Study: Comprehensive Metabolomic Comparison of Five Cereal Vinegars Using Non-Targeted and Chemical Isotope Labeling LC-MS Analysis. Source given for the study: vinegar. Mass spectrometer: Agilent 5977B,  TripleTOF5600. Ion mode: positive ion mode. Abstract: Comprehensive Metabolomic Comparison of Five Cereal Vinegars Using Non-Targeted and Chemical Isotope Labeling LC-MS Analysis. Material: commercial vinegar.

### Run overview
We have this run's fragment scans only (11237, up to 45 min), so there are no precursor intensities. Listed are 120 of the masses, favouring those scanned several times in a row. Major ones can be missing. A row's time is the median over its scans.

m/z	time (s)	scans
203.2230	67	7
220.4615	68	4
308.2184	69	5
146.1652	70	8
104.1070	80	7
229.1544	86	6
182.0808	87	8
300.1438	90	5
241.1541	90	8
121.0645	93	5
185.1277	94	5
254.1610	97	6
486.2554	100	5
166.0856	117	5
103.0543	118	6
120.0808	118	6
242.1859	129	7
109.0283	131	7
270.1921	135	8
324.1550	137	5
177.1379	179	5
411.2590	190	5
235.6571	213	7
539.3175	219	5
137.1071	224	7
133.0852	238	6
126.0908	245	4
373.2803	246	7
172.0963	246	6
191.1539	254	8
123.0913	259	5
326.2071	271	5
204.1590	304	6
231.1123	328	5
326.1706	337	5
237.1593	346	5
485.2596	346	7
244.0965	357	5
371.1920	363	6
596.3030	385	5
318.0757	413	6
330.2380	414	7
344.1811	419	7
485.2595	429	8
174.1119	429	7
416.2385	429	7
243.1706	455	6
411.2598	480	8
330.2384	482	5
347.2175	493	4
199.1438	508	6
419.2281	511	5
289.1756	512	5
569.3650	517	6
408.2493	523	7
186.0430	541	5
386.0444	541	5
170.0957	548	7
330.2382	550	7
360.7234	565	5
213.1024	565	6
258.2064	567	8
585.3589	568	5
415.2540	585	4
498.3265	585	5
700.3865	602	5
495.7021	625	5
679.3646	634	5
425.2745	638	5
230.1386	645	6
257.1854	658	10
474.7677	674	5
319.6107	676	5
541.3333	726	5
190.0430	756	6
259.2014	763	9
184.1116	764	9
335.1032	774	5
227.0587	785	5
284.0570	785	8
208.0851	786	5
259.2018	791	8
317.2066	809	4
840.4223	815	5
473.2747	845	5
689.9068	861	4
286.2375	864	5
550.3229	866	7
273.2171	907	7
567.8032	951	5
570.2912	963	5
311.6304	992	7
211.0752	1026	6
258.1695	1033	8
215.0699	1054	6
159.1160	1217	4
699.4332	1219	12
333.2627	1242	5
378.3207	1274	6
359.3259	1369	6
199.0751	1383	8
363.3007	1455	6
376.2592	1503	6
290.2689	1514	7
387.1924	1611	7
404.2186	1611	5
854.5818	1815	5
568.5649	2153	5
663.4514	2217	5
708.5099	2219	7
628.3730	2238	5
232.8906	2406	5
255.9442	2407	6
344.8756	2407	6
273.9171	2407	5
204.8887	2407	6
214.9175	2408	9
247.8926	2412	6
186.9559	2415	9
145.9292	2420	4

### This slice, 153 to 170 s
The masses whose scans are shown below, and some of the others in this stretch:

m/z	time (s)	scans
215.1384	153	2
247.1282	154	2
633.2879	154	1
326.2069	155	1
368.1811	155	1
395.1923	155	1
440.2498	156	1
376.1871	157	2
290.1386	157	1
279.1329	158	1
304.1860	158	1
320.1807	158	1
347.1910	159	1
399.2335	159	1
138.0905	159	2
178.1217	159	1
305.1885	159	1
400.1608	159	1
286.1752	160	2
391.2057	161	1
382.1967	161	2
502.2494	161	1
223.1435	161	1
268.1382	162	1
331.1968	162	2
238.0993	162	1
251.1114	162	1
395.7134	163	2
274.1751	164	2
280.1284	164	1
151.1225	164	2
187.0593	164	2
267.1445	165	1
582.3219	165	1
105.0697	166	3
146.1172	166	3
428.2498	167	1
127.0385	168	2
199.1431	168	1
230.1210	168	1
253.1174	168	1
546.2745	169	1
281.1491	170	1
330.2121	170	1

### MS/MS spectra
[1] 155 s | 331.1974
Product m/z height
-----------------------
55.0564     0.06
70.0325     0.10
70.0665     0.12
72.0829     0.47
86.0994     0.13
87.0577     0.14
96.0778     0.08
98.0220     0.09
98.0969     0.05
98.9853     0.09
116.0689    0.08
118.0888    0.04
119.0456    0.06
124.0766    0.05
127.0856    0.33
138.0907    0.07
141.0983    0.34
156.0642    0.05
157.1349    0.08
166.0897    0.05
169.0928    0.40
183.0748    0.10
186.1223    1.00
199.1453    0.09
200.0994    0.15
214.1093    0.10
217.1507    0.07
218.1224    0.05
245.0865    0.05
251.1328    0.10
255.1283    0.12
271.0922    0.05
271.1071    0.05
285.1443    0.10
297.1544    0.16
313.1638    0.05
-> Composition C14H27N4O5+; not identified further. A better scan would help confirm this.

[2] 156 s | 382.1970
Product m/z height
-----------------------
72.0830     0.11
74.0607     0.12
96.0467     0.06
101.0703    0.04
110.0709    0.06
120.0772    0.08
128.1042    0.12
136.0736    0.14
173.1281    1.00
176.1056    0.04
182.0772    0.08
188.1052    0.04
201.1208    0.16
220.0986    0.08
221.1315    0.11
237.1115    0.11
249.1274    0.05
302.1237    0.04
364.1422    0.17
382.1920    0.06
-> Ion C18H28N3O6+, likely [M+H]+ of C18H27N3O6; structure open. (p = 0.74).
Candidates for C18H27N3O6 [M+H]+, with the chance of each:
  20% Thr-Val-Tyr, CC(C)C(NC(=O)C(N)C(C)O)C(=O)NC(Cc1ccc(O)cc1)C(=O)O
  8% Val-Thr-Tyr, CC(C)C(N)C(=O)NC(C(=O)NC(Cc1ccc(O)cc1)C(=O)O)C(C)O
  4% Ser-Ile-Tyr, CCC(C)C(NC(=O)C(N)CO)C(=O)NC(Cc1ccc(O)cc1)C(=O)O
  4% Ser-Leu-Tyr, CC(C)CC(NC(=O)C(N)CO)C(=O)NC(Cc1ccc(O)cc1)C(=O)O
  64% not listed
Assigned peaks:
  237.1115: C13H17O4+
  221.1315: C17H17+
  220.0986: C12H14NO3+
  182.0772: C4H12N3O5+
  173.1281: C8H17N2O2+
  120.0772: C3H10N3O2+
  110.0709: C5H8N3+
  101.0703: C4H9N2O+
  74.0607: C3H8NO+

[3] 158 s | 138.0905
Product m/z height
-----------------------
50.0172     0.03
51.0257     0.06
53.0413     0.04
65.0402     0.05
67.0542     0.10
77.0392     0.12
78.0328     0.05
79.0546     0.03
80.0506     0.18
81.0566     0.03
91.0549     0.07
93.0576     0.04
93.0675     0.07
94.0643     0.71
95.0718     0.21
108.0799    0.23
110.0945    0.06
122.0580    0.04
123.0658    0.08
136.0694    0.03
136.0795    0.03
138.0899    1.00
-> Precursor loses CH2O to 108.0799. Tentative formulas, best first: C8H12NO+, score 0.90. The first would be C8H11NO as [M+H]+. Assuming C8H12NO+: peaks explained: 108.0799 C7H10N+, 94.0643 C6H8N+, 91.0549 C7H7+, 80.0506 C5H6N+, 79.0546 C6H7+, 77.0392 C6H5+, 67.0542 C5H7+. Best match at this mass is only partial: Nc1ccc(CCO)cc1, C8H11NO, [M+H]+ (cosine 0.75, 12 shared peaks).

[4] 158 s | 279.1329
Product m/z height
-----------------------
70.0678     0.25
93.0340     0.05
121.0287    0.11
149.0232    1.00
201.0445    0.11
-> Best ion formula, uncertain: C14H19N2O4+. (p = 0.61).
Assigned peaks:
  149.0232: C8H5O3+
  121.0287: C7H5O2+
  93.0340: C6H5O+

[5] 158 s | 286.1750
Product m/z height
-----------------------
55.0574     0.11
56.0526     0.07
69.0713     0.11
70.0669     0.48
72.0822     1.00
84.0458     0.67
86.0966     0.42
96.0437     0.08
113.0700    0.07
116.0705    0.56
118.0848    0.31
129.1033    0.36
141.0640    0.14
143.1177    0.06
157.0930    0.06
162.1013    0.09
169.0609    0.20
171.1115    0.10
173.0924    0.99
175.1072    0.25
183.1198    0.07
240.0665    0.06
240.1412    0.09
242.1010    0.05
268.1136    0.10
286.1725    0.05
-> Composition C13H24N3O4+; not identified further. A better scan would help confirm this.

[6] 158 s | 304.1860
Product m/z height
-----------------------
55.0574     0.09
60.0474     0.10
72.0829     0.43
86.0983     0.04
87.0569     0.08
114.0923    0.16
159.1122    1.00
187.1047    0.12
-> Best ion formula, uncertain: C13H26N3O5+. This ion alone may not settle the call. (p = 0.78).
Assigned peaks:
  159.1122: C7H15N2O2+
  114.0923: C6H12NO+

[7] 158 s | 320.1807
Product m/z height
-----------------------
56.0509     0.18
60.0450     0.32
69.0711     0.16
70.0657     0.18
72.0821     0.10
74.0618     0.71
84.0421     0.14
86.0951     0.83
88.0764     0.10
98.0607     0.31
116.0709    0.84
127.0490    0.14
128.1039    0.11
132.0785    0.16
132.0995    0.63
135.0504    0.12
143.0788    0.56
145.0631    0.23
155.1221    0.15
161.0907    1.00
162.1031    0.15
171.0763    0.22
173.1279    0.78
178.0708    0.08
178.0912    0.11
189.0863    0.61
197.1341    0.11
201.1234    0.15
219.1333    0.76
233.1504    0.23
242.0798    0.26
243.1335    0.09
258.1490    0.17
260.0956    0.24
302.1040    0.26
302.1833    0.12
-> Composition C13H26N3O6+; not identified further. A better scan would help confirm this.

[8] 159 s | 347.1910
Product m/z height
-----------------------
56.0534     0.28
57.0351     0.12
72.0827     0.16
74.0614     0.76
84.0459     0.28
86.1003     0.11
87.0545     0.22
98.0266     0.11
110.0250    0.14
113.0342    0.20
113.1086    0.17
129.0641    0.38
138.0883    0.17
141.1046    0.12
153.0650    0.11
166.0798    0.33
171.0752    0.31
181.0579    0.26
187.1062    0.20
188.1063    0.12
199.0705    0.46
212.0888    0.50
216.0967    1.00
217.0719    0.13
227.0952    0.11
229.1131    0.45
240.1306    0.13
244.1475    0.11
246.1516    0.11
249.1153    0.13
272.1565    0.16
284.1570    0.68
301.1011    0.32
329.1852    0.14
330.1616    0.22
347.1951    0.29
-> Best ion formula, uncertain: C14H27N4O6+. A better scan would help confirm this.

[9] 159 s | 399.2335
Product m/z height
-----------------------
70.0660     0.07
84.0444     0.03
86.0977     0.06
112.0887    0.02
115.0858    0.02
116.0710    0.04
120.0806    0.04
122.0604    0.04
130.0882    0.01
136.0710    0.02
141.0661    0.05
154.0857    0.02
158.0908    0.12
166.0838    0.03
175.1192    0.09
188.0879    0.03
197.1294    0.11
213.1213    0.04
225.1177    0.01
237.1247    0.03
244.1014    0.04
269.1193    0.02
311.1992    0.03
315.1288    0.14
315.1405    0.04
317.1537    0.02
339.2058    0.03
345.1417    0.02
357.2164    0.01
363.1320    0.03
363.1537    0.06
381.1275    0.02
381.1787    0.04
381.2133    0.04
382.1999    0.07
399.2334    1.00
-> Best ion formula, uncertain: C17H31N6O5+. (p = 0.59).
Assigned peaks:
  399.2334: C17H31N6O5+ precursor
  357.2164: C16H29N4O5+
  315.1405: C11H19N6O5+
  237.1247: C12H17N2O3+
  213.1213: C8H15N5O2+•
  197.1294: C10H17N2O2+
  175.1192: C6H15N4O2+
  154.0857: C8H12NO2+
  141.0661: C6H9N2O2+
  136.0710: C3H10N3O3+
  122.0604: C7H8NO+
  120.0806: C8H10N+
  116.0710: C5H10NO2+
  86.0977: C5H12N+
  84.0444: C4H6NO+
  70.0660: C4H8N+

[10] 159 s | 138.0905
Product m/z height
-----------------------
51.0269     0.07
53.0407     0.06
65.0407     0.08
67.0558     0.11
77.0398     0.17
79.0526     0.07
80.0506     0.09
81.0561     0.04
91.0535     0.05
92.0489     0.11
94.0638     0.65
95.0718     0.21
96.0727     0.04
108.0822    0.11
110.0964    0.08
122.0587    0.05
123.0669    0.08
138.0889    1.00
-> Precursor loses CO to 110.0964, C2H6O to 92.0489. Small ions: 110.0964 C7H12N+, 92.0489 C6H6N+, 80.0506 C5H6N+. Formula: undetermined. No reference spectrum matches.

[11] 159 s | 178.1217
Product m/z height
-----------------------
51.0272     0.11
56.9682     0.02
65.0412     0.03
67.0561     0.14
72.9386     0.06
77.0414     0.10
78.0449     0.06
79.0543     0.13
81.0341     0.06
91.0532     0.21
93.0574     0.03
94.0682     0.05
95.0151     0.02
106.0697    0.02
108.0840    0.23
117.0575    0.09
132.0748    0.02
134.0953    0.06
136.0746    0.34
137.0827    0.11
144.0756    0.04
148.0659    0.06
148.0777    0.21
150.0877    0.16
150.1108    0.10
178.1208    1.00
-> Precursor loses C3H6 to 136.0746. Small ions: 81.0341 C5H5O+, 79.0543 C6H7+. Formula: undetermined. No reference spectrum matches.

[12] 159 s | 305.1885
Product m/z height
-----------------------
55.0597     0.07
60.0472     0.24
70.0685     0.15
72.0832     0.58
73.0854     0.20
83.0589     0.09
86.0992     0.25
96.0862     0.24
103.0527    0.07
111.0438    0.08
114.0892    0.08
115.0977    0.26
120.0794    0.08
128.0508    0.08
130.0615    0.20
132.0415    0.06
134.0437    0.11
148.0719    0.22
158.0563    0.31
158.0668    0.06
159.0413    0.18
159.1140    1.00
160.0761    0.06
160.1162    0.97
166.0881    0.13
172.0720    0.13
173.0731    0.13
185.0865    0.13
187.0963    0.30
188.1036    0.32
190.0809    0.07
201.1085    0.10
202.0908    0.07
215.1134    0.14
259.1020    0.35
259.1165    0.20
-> Small ions: 128.0508 C9H6N+. Formula: undetermined. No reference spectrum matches.

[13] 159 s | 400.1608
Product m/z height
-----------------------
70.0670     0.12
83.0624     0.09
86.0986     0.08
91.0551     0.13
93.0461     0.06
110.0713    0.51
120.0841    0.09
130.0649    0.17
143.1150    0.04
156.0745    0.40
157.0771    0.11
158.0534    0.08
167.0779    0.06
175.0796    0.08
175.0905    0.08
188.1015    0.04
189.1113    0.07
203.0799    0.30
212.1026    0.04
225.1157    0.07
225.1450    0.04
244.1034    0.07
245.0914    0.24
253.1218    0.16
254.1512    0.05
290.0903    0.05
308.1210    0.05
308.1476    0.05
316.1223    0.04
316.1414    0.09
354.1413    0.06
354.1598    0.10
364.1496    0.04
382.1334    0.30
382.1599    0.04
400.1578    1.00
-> Small ions: 130.0649 C9H8N+, 91.0551 C7H7+. Formula: undetermined. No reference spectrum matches.

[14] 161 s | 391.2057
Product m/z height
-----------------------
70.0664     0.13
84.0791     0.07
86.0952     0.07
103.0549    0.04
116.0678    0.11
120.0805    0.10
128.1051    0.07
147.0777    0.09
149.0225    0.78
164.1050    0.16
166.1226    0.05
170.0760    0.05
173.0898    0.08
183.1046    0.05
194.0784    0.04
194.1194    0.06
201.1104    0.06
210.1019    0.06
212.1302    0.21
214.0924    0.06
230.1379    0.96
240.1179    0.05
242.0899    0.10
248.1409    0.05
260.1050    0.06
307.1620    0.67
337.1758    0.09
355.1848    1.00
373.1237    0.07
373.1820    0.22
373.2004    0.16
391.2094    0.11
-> Ion C17H31N2O8+, likely [M+H]+ of C17H30N2O8; structure open. (p = 0.93). Likely class: Carboxylic acids and derivatives.
Candidates for C17H30N2O8 [M+H]+, with the chance of each:
  15% CC(C)CC(NCC(=O)C(O)C(O)C(O)CO)C(=O)N1CCCC1C(=O)O (in silico)
  85% not listed
Assigned peaks:
  391.2094: C17H31N2O8+ precursor
  355.1848: C17H27N2O6+
  337.1758: C17H25N2O5+
  242.0899: C10H14N2O5+•
  230.1379: C11H20NO4+
  214.0924: C6H16NO7+
  212.1302: C14H16N2+•
  166.1226: C10H16NO+
  149.0225: C8H5O3+
  147.0777: C5H11N2O3+
  120.0805: C8H10N+
  103.0549: C8H7+

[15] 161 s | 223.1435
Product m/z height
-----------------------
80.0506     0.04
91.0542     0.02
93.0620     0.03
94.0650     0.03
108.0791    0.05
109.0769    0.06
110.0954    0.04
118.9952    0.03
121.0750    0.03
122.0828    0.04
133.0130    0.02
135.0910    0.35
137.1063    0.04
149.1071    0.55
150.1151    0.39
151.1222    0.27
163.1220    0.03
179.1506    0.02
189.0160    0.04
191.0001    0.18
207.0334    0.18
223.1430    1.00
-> Composition C12H19N2O2+; not identified further. (p = 1.00).
Assigned peaks:
  223.1430: C12H19N2O2+ precursor
  151.1222: C9H15N2+
  150.1151: C9H14N2+•
  149.1071: C9H13N2+
  135.0910: C8H11N2+
  109.0769: C6H9N2+
  94.0650: C6H8N+
  91.0542: C7H7+
  80.0506: C5H6N+

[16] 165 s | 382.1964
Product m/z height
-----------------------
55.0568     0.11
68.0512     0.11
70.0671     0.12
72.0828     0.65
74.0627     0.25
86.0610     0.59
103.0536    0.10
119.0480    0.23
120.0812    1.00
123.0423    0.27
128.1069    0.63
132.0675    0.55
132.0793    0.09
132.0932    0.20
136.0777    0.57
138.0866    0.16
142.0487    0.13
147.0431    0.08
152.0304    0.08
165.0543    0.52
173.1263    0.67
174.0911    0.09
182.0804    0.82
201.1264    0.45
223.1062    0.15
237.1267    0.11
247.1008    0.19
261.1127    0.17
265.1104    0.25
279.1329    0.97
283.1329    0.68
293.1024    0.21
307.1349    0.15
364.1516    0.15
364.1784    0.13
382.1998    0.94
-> Best ion formula, uncertain: C18H28N3O6+. A better scan would help confirm this. (p = 0.72).
Candidates for C18H27N3O6 [M+H]+, with the chance of each:
  13% Thr-Val-Tyr, CC(C)C(NC(=O)C(N)C(C)O)C(=O)NC(Cc1ccc(O)cc1)C(=O)O
  5% Val-Thr-Tyr, CC(C)C(N)C(=O)NC(C(=O)NC(Cc1ccc(O)cc1)C(=O)O)C(C)O
  3% Ser-Ile-Tyr, CCC(C)C(NC(=O)C(N)CO)C(=O)NC(Cc1ccc(O)cc1)C(=O)O
  3% Ser-Leu-Tyr, CC(C)CC(NC(=O)C(N)CO)C(=O)NC(Cc1ccc(O)cc1)C(=O)O
  76% not listed
Assigned peaks:
  382.1998: C18H28N3O6+ precursor
  293.1024: C15H17O6+
  283.1329: C16H17N3O2+•
  279.1329: C14H19N2O4+
  265.1104: C17H15NO2+•
  261.1127: C15H17O4+
  247.1008: C17H13NO+•
  182.0804: C9H12NO3+
  174.0911: C11H12NO+
  165.0543: C9H9O3+
  138.0866: C3H12N3O3+
  132.0932: C10H12+•
  132.0675: C8H8N2+•
  128.1069: C7H14NO+
  123.0423: C5H5N3O+•
  120.0812: C8H10N+
  119.0480: C6H5N3+•
  103.0536: C8H7+
  86.0610: C4H8NO+

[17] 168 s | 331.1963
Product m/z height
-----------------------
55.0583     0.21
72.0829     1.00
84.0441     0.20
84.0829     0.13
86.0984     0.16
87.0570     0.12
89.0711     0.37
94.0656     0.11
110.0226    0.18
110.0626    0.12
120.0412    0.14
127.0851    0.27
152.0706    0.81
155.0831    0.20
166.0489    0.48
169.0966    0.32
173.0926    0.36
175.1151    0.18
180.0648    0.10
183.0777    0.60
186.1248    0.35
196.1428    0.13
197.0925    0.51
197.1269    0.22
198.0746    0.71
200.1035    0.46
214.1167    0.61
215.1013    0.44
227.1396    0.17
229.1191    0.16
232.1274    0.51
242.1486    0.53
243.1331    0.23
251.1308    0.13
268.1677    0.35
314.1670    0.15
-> Ion C14H27N4O5+, likely [M+H]+ of C14H26N4O5; structure open. (p = 0.94).
Candidates for C14H26N4O5 [M+H]+, with the chance of each:
  34% Val-Asn-Val, CC(C)C(N)C(=O)NC(CC(N)=O)C(=O)NC(C(=O)O)C(C)C
  66% not listed
Assigned peaks:
  268.1677: C13H22N3O3+
  243.1331: C11H19N2O4+
  229.1191: C10H17N2O4+
  227.1396: C11H19N2O3+
  200.1035: C8H14N3O3+
  198.0746: C7H10N4O3+•
  197.0925: C9H13N2O3+
  186.1248: C8H16N3O2+
  183.0777: C8H11N2O3+
  173.0926: C7H13N2O3+
  169.0966: C8H13N2O2+
  166.0489: C6H6N4O2+•
  152.0706: C8H10NO2+
  94.0656: C6H8N+
  89.0711: C3H9N2O+
  84.0441: C4H6NO+

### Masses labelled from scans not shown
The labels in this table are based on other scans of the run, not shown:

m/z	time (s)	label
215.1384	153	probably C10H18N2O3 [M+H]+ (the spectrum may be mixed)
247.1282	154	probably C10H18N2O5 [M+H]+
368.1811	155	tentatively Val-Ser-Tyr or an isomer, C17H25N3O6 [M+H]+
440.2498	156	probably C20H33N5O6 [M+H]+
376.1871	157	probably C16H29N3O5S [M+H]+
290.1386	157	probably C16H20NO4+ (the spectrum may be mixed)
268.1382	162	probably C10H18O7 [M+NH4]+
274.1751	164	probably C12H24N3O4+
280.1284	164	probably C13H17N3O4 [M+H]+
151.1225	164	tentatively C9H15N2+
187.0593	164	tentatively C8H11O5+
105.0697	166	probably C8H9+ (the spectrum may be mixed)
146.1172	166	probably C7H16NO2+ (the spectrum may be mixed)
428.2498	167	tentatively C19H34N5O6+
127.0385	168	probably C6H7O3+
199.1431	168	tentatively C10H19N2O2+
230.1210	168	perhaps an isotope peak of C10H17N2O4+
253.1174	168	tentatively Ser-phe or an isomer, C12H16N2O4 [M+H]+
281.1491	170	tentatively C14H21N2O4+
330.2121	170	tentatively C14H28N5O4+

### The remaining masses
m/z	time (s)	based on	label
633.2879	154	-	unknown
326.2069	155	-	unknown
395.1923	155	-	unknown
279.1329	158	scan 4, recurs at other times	tentatively C14H19N2O4+ (perhaps background, or a peak's tail)
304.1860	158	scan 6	tentatively C13H26N3O5+
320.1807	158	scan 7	probably C13H26N3O6+
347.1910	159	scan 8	tentatively C14H27N4O6+
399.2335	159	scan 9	tentatively C17H31N6O5+
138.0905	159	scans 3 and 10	unknown
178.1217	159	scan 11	unknown
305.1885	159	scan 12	unknown
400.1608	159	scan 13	unknown
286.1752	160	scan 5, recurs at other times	probably C13H24N3O4+ (perhaps background, or a peak's tail)
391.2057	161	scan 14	probably C17H30N2O8 [M+H]+
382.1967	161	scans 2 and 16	probably C18H27N3O6 [M+H]+
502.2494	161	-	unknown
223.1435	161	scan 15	C12H19N2O2+
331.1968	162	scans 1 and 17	probably C14H26N4O5 [M+H]+
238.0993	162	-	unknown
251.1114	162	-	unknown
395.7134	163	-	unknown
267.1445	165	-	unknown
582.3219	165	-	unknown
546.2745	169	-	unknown